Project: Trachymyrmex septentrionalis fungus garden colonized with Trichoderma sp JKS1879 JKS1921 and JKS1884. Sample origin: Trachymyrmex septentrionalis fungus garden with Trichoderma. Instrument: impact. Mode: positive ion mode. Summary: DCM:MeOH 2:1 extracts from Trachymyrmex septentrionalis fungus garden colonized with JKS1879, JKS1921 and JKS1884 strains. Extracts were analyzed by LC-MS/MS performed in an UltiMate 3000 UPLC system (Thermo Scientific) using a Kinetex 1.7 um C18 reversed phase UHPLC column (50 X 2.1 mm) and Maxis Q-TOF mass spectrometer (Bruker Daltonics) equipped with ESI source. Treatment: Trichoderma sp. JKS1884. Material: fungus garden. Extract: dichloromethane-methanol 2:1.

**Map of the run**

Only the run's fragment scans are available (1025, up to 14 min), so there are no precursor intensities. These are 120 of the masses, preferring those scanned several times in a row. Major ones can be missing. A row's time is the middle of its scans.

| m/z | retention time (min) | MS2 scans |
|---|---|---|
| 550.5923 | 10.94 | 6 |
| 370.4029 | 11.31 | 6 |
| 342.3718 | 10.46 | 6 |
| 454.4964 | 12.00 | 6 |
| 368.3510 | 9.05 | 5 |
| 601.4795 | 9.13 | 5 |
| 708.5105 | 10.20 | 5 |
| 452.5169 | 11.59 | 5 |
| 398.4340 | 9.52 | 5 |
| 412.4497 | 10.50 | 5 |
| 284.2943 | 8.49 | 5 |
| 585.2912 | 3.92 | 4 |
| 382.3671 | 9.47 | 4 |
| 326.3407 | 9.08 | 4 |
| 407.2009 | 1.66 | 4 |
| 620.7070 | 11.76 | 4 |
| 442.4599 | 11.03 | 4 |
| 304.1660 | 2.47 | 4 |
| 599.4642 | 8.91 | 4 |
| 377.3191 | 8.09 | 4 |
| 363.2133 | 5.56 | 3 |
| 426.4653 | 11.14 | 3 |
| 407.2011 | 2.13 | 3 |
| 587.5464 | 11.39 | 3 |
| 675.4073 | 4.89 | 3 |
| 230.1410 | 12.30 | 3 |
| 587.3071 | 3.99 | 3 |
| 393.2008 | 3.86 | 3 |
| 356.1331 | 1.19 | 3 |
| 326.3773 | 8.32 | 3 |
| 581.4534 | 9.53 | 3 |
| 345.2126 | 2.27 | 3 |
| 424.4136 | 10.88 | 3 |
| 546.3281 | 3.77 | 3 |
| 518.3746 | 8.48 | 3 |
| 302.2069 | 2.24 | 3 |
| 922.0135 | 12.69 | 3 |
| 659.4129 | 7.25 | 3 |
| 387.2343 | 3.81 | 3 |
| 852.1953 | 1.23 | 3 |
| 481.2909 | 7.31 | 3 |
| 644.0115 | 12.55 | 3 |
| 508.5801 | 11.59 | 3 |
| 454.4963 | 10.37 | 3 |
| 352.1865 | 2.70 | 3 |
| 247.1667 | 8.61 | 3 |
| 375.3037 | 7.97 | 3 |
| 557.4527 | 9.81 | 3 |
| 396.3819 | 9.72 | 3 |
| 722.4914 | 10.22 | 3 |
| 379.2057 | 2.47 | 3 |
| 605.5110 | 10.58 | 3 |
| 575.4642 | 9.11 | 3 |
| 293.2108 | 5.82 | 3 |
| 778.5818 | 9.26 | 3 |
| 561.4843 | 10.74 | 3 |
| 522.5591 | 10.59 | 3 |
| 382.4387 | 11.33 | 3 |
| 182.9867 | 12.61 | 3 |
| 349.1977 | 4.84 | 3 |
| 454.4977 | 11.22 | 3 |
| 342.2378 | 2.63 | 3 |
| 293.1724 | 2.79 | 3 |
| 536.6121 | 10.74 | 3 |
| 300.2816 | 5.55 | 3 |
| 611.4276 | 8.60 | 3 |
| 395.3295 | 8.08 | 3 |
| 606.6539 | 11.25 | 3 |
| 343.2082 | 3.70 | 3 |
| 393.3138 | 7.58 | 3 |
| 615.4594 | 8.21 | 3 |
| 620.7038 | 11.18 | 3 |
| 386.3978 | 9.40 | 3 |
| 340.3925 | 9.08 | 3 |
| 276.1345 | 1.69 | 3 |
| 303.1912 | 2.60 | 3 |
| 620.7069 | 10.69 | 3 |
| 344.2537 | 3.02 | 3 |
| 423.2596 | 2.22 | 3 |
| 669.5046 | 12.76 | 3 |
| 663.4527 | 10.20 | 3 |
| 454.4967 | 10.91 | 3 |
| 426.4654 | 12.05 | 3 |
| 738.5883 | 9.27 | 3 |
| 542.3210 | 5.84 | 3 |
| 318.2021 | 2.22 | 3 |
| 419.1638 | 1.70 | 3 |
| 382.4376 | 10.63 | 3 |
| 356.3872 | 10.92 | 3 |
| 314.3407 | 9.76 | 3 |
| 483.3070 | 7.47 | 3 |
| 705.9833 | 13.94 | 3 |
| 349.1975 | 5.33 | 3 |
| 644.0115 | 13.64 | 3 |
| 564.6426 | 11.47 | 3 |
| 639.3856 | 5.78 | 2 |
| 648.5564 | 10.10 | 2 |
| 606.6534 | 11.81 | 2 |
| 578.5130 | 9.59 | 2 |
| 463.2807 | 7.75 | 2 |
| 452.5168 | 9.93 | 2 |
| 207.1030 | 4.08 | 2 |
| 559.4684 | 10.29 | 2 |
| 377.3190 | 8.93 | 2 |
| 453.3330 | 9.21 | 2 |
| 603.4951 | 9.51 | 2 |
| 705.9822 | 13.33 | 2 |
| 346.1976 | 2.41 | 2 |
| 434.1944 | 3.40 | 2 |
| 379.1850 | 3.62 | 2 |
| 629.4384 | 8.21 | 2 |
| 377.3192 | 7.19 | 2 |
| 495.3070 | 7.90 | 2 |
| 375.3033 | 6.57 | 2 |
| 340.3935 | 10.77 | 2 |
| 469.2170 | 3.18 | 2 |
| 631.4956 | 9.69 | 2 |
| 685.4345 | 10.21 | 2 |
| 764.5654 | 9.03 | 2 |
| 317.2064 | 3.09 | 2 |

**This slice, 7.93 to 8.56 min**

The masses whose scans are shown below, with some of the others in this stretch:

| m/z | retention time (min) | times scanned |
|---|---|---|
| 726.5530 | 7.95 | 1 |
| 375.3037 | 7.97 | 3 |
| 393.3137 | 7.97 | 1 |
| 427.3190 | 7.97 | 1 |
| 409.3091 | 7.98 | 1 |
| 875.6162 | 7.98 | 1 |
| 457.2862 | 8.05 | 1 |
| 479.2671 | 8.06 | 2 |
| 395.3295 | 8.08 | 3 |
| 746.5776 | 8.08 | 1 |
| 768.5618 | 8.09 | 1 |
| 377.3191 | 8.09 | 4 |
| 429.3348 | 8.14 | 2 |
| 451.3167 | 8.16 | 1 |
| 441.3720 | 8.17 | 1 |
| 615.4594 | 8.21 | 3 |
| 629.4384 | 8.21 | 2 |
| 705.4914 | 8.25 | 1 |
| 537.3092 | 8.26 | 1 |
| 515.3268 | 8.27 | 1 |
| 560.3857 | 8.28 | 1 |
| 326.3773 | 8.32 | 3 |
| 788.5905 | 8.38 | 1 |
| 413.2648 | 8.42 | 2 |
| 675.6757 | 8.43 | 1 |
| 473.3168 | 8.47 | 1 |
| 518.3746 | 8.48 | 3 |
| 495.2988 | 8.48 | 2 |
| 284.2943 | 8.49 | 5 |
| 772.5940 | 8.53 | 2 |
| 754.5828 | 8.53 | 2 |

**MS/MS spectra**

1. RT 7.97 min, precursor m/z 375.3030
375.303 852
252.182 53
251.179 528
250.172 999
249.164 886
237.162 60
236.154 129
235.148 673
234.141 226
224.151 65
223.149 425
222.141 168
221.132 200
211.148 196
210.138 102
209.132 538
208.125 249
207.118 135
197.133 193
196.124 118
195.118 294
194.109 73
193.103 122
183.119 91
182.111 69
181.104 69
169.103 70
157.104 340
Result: Ion formula probably C28H39+. This ion alone may not settle the call.
Assigned peaks: 375.303 precursor; 251.179 C19H23+; 250.172 C19H22+•; 249.164 C19H21+; 235.148 C18H19+; 234.141 C18H18+•; 223.149 C17H19+; 222.141 C17H18+•; 211.148 C16H19+; 209.132 C16H17+; 208.125 C16H16+•; 207.118 C16H15+; 197.133 C15H17+; 195.118 C15H15+; 193.103 C15H13+; 183.119 C14H15+; 169.103 C13H13+

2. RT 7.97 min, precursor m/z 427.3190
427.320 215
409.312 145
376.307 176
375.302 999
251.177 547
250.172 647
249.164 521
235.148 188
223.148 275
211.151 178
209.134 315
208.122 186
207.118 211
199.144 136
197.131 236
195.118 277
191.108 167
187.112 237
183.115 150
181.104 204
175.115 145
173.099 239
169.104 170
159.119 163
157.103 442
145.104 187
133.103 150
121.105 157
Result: Composition C28H43O3+; not identified further. This scan alone may not settle the call.

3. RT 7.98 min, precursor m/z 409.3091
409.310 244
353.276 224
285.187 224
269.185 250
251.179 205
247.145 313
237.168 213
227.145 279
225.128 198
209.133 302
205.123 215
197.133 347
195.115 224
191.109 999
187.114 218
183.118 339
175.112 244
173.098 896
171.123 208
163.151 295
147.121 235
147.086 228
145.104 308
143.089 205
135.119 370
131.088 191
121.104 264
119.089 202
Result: Ion formula probably C28H41O2+. Some main peaks are unassigned, so the spectrum may be mixed.

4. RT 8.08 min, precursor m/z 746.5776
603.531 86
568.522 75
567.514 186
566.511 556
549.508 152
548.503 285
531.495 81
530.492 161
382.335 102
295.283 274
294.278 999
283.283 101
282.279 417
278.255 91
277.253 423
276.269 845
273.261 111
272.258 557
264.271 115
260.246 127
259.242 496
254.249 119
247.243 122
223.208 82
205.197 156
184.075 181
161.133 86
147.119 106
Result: Composition C41H80NO10+; not identified further. Class: Sphingolipids.
Assigned peaks: 566.511 C39H66O2+•; 549.508 C39H65O+; 548.503 C35H66NO3+; 382.335 C23H44NO3+; 282.279 C18H36NO+; 277.253 C19H33O+; 276.269 C19H34N+; 272.258 C16H34NO2+; 264.271 C18H34N+; 259.242 C19H31+; 254.249 C16H32NO+; 247.243 C18H31+; 223.208 C15H27O+; 205.197 C15H25+; 161.133 C12H17+

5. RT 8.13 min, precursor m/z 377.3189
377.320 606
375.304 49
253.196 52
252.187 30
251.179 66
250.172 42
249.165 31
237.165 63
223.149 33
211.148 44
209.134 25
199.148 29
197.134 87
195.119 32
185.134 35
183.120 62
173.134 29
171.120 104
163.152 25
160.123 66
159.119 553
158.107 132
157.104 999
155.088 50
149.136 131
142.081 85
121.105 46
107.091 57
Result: Ion formula probably C28H41+. This ion alone may not settle the call. Some main peaks are unassigned, so the spectrum may be mixed.

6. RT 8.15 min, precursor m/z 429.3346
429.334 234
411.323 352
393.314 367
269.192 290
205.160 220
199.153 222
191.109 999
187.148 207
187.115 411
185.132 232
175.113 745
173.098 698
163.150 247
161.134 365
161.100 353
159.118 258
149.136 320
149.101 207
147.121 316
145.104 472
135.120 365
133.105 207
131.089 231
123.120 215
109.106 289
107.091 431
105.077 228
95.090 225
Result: Formula candidates: C28H45O3+, score 0.89. Under C28H45O3+: assigned product ions: 393.314 C28H41O+, 269.192 C19H25O+, 205.160 C14H21O+, 191.109 C12H15O2+, 187.148 C14H19+, 185.132 C14H17+, 175.113 C12H15O+, 173.098 C12H13O+, 163.150 C12H19+, 161.134 C12H17+, 159.118 C12H15+. Losses from the precursor: 2 H2O to 393.314.

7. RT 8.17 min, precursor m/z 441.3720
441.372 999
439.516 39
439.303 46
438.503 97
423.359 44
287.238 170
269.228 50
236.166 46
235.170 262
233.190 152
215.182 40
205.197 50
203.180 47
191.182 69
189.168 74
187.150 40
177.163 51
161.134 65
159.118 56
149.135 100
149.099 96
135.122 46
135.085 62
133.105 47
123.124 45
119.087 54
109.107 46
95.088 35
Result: Ion C30H49O2+, likely [M+H]+ of C30H48O2; structure open.

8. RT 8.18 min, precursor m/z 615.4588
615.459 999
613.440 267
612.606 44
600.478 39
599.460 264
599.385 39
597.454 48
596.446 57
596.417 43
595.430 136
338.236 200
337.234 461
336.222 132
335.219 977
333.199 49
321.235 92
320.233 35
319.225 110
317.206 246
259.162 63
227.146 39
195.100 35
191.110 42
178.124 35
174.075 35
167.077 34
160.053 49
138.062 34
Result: Ion formula probably C36H64NaO6+. This spectrum alone may not be enough to confirm it.

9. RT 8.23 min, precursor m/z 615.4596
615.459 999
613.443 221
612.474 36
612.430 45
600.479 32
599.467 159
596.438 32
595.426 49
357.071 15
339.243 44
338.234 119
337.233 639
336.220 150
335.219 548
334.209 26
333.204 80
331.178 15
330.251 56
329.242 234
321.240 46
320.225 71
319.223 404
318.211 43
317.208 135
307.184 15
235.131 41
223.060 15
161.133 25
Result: Ion formula probably C36H64NaO6+. This spectrum alone may not be enough to confirm it.

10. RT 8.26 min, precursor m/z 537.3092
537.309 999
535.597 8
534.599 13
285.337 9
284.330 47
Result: Ion formula probably C31H47NaO4P+. This ion alone may not settle the call.

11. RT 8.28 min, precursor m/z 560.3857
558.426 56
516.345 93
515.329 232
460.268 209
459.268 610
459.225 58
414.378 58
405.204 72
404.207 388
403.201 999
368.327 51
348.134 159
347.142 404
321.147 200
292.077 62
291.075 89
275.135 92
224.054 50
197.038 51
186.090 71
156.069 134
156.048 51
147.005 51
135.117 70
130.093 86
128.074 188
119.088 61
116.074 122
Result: Losses from the precursor: C2H7N to 515.329. By mass alone: 135.117 C10H15+.

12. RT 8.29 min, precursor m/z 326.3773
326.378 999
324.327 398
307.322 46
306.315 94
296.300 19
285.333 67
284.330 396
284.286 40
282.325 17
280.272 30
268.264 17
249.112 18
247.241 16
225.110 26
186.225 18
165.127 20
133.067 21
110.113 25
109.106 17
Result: Ion formula probably C22H48N+. This scan alone may not settle the call.

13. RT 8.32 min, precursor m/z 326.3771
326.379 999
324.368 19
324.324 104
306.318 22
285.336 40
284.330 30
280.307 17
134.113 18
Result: Ion formula probably C22H48N+.

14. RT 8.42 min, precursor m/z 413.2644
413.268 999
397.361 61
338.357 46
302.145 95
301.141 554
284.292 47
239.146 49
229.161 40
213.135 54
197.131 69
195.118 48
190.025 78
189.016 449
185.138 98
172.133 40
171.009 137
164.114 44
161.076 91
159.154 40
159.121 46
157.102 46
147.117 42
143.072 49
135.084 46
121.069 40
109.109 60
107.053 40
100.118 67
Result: [M+Na]+ of C24H38O4; a weak lead is Diisooctyl phthalate, CC(C)CCCCCOC(=O)c1ccccc1C(=O)OCCCCCC(C)C or something close to it.
Assigned peaks: 413.268 precursor; 301.141 C16H22NaO4+; 229.161 C16H21O+; 195.118 C15H15+; 190.025 C8H7NaO4+•; 189.016 C8H6NaO4+; 157.102 C12H13+; 147.117 C11H15+; 143.072 C7H11O3+

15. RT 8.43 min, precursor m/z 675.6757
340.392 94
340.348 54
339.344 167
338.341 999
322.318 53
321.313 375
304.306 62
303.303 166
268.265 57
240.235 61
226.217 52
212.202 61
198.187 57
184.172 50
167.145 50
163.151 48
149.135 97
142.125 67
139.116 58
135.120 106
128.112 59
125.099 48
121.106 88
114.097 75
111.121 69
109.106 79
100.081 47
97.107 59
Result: Ion formula probably C44H87N2O2+. This scan alone may not settle the call.
Assigned peaks: 338.341 C22H44NO+; 303.303 C17H39N2O2+; 268.265 C17H34NO+; 240.235 C15H30NO+; 226.217 C14H28NO+; 212.202 C13H26NO+; 198.187 C12H24NO+; 167.145 C11H19O+

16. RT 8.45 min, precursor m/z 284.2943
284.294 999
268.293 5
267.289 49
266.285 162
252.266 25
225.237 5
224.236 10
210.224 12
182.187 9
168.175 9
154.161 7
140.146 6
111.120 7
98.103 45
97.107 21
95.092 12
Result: Ion C18H38NO+, likely [M+H]+ of C18H37NO; structure open. This scan alone may not settle the call.
Assigned peaks: 284.294 precursor; 266.285 C18H36N+ (H2O lost); 210.224 C14H28N+ (C4H10O lost); 168.175 C11H22N+; 154.161 C10H20N+

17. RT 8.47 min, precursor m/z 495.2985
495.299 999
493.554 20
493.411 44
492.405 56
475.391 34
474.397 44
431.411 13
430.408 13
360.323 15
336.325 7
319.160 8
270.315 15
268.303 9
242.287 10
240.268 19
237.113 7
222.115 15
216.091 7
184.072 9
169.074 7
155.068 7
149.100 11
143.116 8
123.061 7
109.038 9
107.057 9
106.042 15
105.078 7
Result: Ion formula probably C33H39N2O2+. This scan alone may not settle the call.

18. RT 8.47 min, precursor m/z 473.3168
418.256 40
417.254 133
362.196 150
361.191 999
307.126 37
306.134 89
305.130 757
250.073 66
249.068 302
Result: Formula candidates: C31H41N2O2+, score 0.11.

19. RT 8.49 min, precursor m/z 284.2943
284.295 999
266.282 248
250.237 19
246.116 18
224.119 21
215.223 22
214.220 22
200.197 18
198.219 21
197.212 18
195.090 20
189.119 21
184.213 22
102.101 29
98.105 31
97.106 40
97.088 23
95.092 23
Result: Composition C18H38NO+; not identified further.

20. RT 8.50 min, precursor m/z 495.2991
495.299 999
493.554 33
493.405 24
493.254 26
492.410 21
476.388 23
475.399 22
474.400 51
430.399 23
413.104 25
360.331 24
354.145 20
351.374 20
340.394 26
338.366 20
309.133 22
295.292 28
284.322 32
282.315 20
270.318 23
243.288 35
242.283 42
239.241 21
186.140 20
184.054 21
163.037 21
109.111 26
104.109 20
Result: Ion formula probably C33H39N2O2+. This scan alone may not settle the call.

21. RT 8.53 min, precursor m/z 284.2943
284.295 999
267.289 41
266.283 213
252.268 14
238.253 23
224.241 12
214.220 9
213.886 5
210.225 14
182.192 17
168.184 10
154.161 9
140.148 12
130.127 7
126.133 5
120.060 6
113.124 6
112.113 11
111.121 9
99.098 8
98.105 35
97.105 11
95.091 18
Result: Composition C18H38NO+; not identified further. This scan alone may not settle the call.

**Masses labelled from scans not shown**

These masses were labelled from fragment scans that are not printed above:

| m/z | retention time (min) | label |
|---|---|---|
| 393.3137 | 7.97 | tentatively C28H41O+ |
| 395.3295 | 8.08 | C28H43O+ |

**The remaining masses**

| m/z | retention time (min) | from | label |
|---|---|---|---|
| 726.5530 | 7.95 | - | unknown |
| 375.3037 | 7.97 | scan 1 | tentatively C28H39+ |
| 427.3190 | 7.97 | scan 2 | probably C28H43O3+ |
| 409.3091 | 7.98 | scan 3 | tentatively C28H41O2+ (the spectrum may be mixed) |
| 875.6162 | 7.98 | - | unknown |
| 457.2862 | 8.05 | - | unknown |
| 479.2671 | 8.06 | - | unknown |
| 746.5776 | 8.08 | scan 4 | C41H80NO10+ |
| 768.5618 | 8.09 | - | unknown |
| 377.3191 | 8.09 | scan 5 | tentatively C28H41+ (the spectrum may be mixed) |
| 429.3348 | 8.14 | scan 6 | unknown |
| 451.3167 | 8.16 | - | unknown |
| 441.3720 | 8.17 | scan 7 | probably C30H48O2 [M+H]+ |
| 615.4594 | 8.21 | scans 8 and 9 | tentatively C36H64NaO6+ |
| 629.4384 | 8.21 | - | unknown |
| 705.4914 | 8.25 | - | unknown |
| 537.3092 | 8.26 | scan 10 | tentatively C31H47NaO4P+ |
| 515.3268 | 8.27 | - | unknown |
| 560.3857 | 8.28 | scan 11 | unknown |
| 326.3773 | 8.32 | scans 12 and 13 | tentatively C22H48N+ |
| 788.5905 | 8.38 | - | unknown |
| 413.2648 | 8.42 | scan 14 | tentatively Diisooctyl phthalate or an isomer, C24H38O4 [M+Na]+, usually a lab contaminant |
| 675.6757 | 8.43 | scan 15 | tentatively C44H87N2O2+ |
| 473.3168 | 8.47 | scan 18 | unknown |
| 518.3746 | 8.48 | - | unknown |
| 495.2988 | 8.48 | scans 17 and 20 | tentatively C33H39N2O2+ |
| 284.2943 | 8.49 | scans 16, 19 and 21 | probably C18H37NO [M+H]+ |
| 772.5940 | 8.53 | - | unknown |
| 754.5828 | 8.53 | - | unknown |